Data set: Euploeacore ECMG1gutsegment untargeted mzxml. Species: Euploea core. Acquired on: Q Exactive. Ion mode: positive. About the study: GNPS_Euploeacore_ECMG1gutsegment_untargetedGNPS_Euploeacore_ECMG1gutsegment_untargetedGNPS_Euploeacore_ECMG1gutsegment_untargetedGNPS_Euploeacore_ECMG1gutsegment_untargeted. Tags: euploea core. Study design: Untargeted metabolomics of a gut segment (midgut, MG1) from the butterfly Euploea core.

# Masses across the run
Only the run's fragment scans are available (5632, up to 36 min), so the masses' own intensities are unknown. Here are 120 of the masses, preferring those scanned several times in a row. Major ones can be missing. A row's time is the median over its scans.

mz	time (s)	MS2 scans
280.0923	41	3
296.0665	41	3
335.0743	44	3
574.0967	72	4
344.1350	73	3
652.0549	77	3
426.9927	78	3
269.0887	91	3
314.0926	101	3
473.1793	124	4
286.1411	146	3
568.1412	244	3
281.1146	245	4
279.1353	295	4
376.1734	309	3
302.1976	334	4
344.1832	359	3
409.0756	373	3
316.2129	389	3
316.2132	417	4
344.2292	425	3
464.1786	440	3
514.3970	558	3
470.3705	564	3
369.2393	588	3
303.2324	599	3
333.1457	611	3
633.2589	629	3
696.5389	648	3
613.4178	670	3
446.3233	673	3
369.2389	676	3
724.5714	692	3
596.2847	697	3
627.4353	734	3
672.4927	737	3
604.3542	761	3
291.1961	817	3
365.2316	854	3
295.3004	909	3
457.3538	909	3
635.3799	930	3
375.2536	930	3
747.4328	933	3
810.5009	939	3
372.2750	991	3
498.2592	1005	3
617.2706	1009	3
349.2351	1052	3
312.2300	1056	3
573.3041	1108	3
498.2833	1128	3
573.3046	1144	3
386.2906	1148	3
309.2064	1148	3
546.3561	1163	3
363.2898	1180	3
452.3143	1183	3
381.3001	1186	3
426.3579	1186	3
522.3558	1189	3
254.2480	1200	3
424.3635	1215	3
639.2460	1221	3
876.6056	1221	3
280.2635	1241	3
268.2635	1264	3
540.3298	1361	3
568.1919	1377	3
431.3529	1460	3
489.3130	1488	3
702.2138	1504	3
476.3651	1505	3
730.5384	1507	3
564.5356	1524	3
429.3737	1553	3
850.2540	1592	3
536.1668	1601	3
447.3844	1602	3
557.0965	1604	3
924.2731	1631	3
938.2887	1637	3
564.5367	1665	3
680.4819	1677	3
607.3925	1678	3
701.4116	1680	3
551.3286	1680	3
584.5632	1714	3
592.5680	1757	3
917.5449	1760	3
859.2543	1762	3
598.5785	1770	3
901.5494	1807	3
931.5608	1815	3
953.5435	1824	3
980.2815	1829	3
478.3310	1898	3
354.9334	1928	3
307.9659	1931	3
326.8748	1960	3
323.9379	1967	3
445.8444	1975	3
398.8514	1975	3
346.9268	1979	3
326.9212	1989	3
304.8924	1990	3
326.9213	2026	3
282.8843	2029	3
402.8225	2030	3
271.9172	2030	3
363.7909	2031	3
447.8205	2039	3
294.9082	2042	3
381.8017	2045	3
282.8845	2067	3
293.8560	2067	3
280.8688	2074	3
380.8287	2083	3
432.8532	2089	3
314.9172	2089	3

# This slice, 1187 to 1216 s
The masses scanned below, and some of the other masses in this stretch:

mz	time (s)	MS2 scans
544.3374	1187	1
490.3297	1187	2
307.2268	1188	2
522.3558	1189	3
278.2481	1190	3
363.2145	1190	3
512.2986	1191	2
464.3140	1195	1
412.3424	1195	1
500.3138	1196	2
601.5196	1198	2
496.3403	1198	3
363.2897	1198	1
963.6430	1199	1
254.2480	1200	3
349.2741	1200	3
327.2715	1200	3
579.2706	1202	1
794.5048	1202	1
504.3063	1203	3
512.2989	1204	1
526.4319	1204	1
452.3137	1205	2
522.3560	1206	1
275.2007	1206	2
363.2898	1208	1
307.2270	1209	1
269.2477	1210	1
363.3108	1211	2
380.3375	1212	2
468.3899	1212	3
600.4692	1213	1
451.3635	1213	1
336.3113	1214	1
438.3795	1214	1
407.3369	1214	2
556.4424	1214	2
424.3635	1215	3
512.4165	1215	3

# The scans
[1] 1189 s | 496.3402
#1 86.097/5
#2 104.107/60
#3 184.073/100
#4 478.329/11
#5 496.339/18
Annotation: Fragments are those of a lysophosphatidylcholine. Mass fits LPC 16:0, C24H50NO7P, as [M+H]+.
Fragment ions:
  86.097 C5H12N+
  104.107 C5H14NO+
  184.073 C5H15NO4P+
  478.329 C24H49NO6P+ loss of H2O
  496.339 precursor

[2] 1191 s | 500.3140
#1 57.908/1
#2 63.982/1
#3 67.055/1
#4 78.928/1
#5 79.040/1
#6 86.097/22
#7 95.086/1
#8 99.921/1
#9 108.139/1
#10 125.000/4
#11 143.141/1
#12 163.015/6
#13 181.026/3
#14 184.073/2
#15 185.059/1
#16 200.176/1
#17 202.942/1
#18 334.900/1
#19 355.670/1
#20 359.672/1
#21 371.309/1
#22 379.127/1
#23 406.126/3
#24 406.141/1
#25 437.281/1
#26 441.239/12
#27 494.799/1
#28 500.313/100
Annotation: Tentatively the lipid LPC 18:3 (C26H48NO7P, [M+H-H2O]+).
Fragment ions:
  67.055 C5H7+
  86.097 C5H12N+
  95.086 C7H11+
  125.000 C2H6O4P+
  163.015 C5H8O4P+
  181.026 C5H10O5P+
  184.073 C5H15NO4P+
  437.281 C25H42O4P+ loss of CH5NO2
  441.239 C23H38O6P+ loss of C3H9N
  500.313 precursor

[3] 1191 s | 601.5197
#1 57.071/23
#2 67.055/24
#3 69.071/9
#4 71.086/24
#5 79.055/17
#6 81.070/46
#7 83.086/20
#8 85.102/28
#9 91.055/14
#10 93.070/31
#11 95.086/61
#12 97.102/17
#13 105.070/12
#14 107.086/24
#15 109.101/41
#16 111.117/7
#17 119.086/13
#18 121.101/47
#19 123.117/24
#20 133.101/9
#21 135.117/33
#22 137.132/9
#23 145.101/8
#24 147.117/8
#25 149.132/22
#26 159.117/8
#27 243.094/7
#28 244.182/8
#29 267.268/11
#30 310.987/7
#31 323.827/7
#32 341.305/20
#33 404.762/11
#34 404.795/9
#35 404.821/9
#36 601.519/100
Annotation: Ion C39H69O4+, likely [M+H-H2O]+ of C39H70O5; structure open. Likely class: Glycerolipids.
Fragment ions:
  57.071 C4H9+
  67.055 C5H7+
  69.071 C5H9+
  71.086 C5H11+
  79.055 C6H7+
  81.070 C6H9+
  83.086 C6H11+
  85.102 C6H13+
  91.055 C7H7+
  93.070 C7H9+
  95.086 C7H11+
  97.102 C7H13+
  105.070 C8H9+
  107.086 C8H11+
  109.101 C8H13+
  111.117 C8H15+
  119.086 C9H11+
  121.101 C9H13+
  123.117 C9H15+
  133.101 C10H13+
  135.117 C10H15+
  137.132 C10H17+
  145.101 C11H13+
  147.117 C11H15+
  149.132 C11H17+
  159.117 C12H15+
  244.182 C17H24O+•
  267.268 C18H35O+
  341.305 C21H41O3+
  601.519 precursor

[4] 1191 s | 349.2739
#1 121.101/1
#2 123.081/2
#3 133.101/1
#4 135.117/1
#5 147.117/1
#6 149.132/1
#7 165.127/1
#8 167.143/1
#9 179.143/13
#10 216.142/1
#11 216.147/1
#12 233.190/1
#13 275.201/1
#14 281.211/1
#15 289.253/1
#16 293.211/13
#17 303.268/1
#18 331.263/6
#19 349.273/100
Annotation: The ion is C22H37O3+.
Fragment ions:
  121.101 C9H13+
  123.081 C8H11O+
  133.101 C10H13+
  135.117 C10H15+
  147.117 C11H15+
  149.132 C11H17+
  165.127 C11H17O+
  167.143 C11H19O+
  179.143 C12H19O+
  233.190 C16H25O+
  275.201 C18H27O2+ loss of C4H10O
  281.211 C17H29O3+ loss of C5H8
  289.253 C20H33O+ loss of C2H4O2
  293.211 C18H29O3+ loss of C4H8
  303.268 C21H35O+ loss of CH2O2
  331.263 C22H35O2+ loss of H2O
  349.273 precursor

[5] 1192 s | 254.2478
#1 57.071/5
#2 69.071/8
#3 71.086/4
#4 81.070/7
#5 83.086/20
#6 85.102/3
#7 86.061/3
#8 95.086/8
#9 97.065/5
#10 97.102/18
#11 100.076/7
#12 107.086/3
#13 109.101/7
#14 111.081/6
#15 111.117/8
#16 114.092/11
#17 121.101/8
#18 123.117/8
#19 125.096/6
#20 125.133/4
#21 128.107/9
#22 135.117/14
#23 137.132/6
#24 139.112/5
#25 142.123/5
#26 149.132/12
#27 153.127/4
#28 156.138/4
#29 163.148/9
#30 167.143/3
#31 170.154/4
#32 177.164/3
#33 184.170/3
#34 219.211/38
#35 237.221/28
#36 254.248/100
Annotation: Ion C16H32NO+, likely [M+H]+ of C16H31NO; structure open. Likely class: Fatty Acyls.
Fragment ions:
  57.071 C4H9+
  69.071 C5H9+
  71.086 C5H11+
  81.070 C6H9+
  83.086 C6H11+
  85.102 C6H13+
  86.061 C4H8NO+
  95.086 C7H11+
  97.065 C6H9O+
  97.102 C7H13+
  100.076 C5H10NO+
  107.086 C8H11+
  109.101 C8H13+
  111.081 C7H11O+
  111.117 C8H15+
  114.092 C6H12NO+
  121.101 C9H13+
  123.117 C9H15+
  125.096 C8H13O+
  125.133 C9H17+
  128.107 C7H14NO+
  135.117 C10H15+
  137.132 C10H17+
  139.112 C9H15O+
  142.123 C8H16NO+
  153.127 C10H17O+
  156.138 C9H18NO+ loss of C7H14
  167.143 C11H19O+ loss of C5H13N
  170.154 C10H20NO+ loss of C6H12
  177.164 C13H21+
  184.170 C11H22NO+ loss of C5H10
  219.211 C16H27+ loss of H2O + NH3
  237.221 C16H29O+ loss of NH3
  254.248 precursor

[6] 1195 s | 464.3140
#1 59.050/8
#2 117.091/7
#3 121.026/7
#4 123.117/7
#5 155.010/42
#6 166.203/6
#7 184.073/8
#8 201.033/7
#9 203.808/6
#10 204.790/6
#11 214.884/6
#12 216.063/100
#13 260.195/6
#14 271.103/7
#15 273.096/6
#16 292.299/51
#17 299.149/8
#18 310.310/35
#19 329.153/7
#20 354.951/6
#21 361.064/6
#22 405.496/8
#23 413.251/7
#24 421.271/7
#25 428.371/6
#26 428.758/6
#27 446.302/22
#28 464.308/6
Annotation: Likely the lipid LPE O-18:2 (C23H46NO6P, [M+H]+).
Fragment ions:
  59.050 C3H7O+
  117.091 C6H13O2+
  123.117 C9H15+
  155.010 C3H8O5P+
  184.073 C5H15NO4P+
  216.063 C5H15NO6P+
  292.299 C20H38N+
  310.310 C20H40NO+
  421.271 C21H42O6P+ loss of C2H5N
  446.302 C23H45NO5P+ loss of H2O

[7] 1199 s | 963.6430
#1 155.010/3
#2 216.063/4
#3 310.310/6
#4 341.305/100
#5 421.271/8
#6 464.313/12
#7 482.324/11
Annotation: Likely the lipid LPE 18:0 (C23H48NO7P, [2M+H]+). Another ion of the same compound would help confirm this.
Fragment ions:
  310.310 C20H40NO+
  341.305 C21H41O3+
  464.313 C23H47NO6P+
  482.324 C23H49NO7P+

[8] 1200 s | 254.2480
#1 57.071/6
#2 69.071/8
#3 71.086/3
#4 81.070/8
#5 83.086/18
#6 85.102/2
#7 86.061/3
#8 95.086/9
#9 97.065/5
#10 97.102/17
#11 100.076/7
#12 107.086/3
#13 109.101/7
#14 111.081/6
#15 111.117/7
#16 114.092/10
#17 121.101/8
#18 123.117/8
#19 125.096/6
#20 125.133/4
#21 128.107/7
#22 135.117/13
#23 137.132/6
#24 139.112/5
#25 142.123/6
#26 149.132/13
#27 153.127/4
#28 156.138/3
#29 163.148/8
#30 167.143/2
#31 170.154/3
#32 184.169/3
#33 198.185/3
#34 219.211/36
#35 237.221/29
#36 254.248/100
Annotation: Ion C16H32NO+, likely [M+H]+ of C16H31NO; structure open. Likely class: Fatty Acyls.
Fragment ions:
  57.071 C4H9+
  69.071 C5H9+
  71.086 C5H11+
  81.070 C6H9+
  83.086 C6H11+
  85.102 C6H13+
  86.061 C4H8NO+
  95.086 C7H11+
  97.065 C6H9O+
  97.102 C7H13+
  100.076 C5H10NO+
  107.086 C8H11+
  109.101 C8H13+
  111.081 C7H11O+
  111.117 C8H15+
  114.092 C6H12NO+
  121.101 C9H13+
  123.117 C9H15+
  125.096 C8H13O+
  125.133 C9H17+
  128.107 C7H14NO+
  135.117 C10H15+
  137.132 C10H17+
  139.112 C9H15O+
  142.123 C8H16NO+
  153.127 C10H17O+
  156.138 C9H18NO+ loss of C7H14
  167.143 C11H19O+ loss of C5H13N
  170.154 C10H20NO+ loss of C6H12
  184.169 C11H22NO+ loss of C5H10
  198.185 C12H24NO+ loss of C4H8
  219.211 C16H27+ loss of H2O + NH3
  237.221 C16H29O+ loss of NH3
  254.248 precursor

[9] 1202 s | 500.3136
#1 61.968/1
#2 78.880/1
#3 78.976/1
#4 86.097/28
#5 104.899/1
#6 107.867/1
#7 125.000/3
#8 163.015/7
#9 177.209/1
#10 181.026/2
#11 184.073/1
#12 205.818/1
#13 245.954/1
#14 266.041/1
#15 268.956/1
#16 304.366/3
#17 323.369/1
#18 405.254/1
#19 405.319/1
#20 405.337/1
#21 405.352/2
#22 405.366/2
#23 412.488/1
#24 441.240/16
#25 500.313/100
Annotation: Tentatively the lipid LPC 18:3 (C26H48NO7P, [M+H-H2O]+).
Fragment ions:
  86.097 C5H12N+
  125.000 C2H6O4P+
  163.015 C5H8O4P+
  181.026 C5H10O5P+
  184.073 C5H15NO4P+
  323.369 C23H47+
  405.254 C24H38O3P+
  405.337 C26H45O3+ loss of H2NO3P
  441.240 C23H38O6P+ loss of C3H9N
  500.313 precursor

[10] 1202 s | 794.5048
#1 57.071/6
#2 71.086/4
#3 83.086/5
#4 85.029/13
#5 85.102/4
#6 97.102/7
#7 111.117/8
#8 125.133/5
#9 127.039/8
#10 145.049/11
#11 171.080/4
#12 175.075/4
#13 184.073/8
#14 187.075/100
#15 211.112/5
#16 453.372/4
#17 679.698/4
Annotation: Low-mass fragments fit 127.039 C6H7O3+, 125.133 C9H17+, 111.117 C8H15+, 97.102 C7H13+, 85.029 C4H5O2+, 57.071 C4H9+. No formula scored well. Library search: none.

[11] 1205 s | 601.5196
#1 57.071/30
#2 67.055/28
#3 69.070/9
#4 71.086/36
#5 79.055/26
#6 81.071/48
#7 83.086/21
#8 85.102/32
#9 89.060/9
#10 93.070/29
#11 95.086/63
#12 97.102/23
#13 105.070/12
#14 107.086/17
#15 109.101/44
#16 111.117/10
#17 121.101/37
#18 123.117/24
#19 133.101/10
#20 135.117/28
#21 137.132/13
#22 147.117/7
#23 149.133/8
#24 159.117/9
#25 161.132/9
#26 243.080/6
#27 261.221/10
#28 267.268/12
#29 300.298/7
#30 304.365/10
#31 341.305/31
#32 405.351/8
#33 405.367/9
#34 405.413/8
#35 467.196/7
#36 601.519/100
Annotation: Ion C39H69O4+, likely [M+H-H2O]+ of C39H70O5; structure open. Likely class: Glycerolipids.
Fragment ions:
  57.071 C4H9+
  67.055 C5H7+
  69.070 C5H9+
  71.086 C5H11+
  79.055 C6H7+
  81.071 C6H9+
  83.086 C6H11+
  85.102 C6H13+
  93.070 C7H9+
  95.086 C7H11+
  97.102 C7H13+
  105.070 C8H9+
  107.086 C8H11+
  109.101 C8H13+
  111.117 C8H15+
  121.101 C9H13+
  123.117 C9H15+
  133.101 C10H13+
  135.117 C10H15+
  137.132 C10H17+
  147.117 C11H15+
  149.133 C11H17+
  159.117 C12H15+
  161.132 C12H17+
  261.221 C18H29O+
  267.268 C18H35O+
  341.305 C21H41O3+
  601.519 precursor

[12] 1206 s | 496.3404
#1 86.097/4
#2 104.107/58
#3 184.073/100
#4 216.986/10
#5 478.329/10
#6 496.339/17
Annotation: LPC 16:0, C24H50NO7P, [M+H]+; lysophosphatidylcholine by its class-specific fragments.
Fragment ions:
  86.097 C5H12N+
  104.107 C5H14NO+
  184.073 C5H15NO4P+
  478.329 C24H49NO6P+ loss of H2O
  496.339 precursor

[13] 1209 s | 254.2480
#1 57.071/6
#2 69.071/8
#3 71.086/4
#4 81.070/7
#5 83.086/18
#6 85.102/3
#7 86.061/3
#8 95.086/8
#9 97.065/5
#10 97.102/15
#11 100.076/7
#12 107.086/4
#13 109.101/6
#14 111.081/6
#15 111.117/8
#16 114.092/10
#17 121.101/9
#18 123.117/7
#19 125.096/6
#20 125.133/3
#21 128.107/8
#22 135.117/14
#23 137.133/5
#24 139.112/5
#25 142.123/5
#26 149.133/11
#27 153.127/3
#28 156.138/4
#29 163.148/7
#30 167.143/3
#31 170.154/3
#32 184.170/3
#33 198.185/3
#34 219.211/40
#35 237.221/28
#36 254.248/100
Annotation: Ion C16H32NO+, likely [M+H]+ of C16H31NO; structure open. Likely class: Fatty Acyls.
Fragment ions:
  57.071 C4H9+
  69.071 C5H9+
  71.086 C5H11+
  81.070 C6H9+
  83.086 C6H11+
  85.102 C6H13+
  86.061 C4H8NO+
  95.086 C7H11+
  97.065 C6H9O+
  97.102 C7H13+
  100.076 C5H10NO+
  107.086 C8H11+
  109.101 C8H13+
  111.081 C7H11O+
  111.117 C8H15+
  114.092 C6H12NO+
  121.101 C9H13+
  123.117 C9H15+
  125.096 C8H13O+
  125.133 C9H17+
  128.107 C7H14NO+
  135.117 C10H15+
  137.133 C10H17+
  139.112 C9H15O+
  142.123 C8H16NO+
  153.127 C10H17O+
  156.138 C9H18NO+ loss of C7H14
  167.143 C11H19O+ loss of C5H13N
  170.154 C10H20NO+ loss of C6H12
  184.170 C11H22NO+ loss of C5H10
  198.185 C12H24NO+ loss of C4H8
  219.211 C16H27+ loss of H2O + NH3
  237.221 C16H29O+ loss of NH3
  254.248 precursor

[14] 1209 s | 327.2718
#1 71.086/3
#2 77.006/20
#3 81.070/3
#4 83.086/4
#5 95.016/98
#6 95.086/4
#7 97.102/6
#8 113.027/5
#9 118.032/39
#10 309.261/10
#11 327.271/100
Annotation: Mass differences fit H2O to 309.261. Low-mass fragments fit 97.102 C7H13+. No formula scored well. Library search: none.

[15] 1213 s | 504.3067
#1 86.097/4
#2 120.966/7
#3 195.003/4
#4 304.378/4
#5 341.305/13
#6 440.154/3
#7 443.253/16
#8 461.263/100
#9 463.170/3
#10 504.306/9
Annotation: [M+Na]+ of LPE 18:0, C23H48NO7P; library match, given at the level the spectrum supports. Belongs to lysophosphatidylethanolamine.
Fragment ions:
  195.003 C3H9NaO6P+
  341.305 C21H41O3+
  443.253 C21H41NaO6P+ loss of C2H7NO
  461.263 C21H43NaO7P+ loss of C2H5N
  504.306 precursor

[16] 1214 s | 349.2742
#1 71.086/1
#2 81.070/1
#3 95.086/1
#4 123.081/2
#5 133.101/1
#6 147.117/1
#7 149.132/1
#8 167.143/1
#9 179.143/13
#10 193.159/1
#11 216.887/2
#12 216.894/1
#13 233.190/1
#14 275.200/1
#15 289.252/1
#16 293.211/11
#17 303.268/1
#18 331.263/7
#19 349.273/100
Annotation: The ion is C22H37O3+.
Fragment ions:
  71.086 C5H11+
  81.070 C6H9+
  95.086 C7H11+
  123.081 C8H11O+
  133.101 C10H13+
  147.117 C11H15+
  149.132 C11H17+
  167.143 C11H19O+
  179.143 C12H19O+
  193.159 C13H21O+
  233.190 C16H25O+
  275.200 C18H27O2+ loss of C4H10O
  289.252 C20H33O+ loss of C2H4O2
  293.211 C18H29O3+ loss of C4H8
  303.268 C21H35O+ loss of CH2O2
  331.263 C22H35O2+ loss of H2O
  349.273 precursor

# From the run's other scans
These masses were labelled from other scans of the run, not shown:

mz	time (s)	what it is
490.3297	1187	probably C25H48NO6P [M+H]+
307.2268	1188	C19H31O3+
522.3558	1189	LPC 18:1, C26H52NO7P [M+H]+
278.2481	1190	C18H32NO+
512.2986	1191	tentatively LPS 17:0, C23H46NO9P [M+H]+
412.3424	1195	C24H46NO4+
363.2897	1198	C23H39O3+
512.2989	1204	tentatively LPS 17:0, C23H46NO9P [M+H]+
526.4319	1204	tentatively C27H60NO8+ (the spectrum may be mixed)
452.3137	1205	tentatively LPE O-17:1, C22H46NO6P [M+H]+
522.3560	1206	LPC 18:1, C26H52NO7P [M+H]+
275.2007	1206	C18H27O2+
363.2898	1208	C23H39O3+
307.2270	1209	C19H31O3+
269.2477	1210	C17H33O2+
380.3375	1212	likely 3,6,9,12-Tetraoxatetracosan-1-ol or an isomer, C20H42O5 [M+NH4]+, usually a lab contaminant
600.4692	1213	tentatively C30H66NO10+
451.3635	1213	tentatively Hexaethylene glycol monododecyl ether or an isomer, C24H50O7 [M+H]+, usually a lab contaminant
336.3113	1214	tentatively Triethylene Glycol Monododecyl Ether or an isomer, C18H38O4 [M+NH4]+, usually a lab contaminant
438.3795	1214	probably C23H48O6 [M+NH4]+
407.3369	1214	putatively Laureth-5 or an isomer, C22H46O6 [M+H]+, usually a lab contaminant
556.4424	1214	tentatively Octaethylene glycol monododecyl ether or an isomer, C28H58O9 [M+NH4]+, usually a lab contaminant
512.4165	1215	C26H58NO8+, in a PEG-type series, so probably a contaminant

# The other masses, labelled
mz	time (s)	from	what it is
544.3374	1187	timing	probably [M+Na]+ of the molecule that gives 522.3558 (LPC 18:1)
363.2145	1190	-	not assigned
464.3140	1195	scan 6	likely LPE O-18:2, C23H46NO6P [M+H]+
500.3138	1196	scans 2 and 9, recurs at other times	tentatively LPC 18:3, C26H48NO7P [M+H-H2O]+ (perhaps background, or a peak's tail)
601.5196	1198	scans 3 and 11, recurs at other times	probably C39H70O5 [M+H-H2O]+ (perhaps background, or a peak's tail)
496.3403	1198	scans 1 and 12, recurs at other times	LPC 16:0, C24H50NO7P [M+H]+ (perhaps background, or a peak's tail)
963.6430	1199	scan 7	likely LPE 18:0, C23H48NO7P [2M+H]+
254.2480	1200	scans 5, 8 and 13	probably C16H31NO [M+H]+
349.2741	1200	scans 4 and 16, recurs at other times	C22H37O3+ (perhaps background, or a peak's tail)
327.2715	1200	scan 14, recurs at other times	not assigned (perhaps background, or a peak's tail)
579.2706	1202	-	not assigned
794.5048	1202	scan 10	not assigned
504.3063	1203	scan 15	putatively LPE 18:0, C23H48NO7P [M+Na]+
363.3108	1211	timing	probably [M+H]+ of the molecule that gives 380.3375 (likely 3,6,9,12-Tetraoxatetracosan-1-ol or an isomer), usually a lab contaminant
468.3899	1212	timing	probably [M+NH4]+ of the molecule that gives 451.3635 (tentatively Hexaethylene glycol monododecyl ether or an isomer), usually a lab contaminant
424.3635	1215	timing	probably [M+NH4]+ of the molecule that gives 407.3369 (putatively Laureth-5 or an isomer), usually a lab contaminant

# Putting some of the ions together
- At 1189 s, 2 masses probably come from one molecule, LPC 18:1 (C26H52NO7P): 522.3558 [M+H]+ and 544.3374 [M+Na]+.
- At 1212 s, 2 masses probably come from one molecule, likely 3,6,9,12-Tetraoxatetracosan-1-ol or an isomer (C20H42O5), usually a lab contaminant: 380.3375 [M+NH4]+ and 363.3108 [M+H]+.
- At 1213 s, 2 masses probably come from one molecule, tentatively Hexaethylene glycol monododecyl ether or an isomer (C24H50O7), usually a lab contaminant: 451.3635 [M+H]+ and 468.3899 [M+NH4]+.
- At 1214 s, 2 masses probably come from one molecule, putatively Laureth-5 or an isomer (C22H46O6), usually a lab contaminant: 407.3369 [M+H]+ and 424.3635 [M+NH4]+.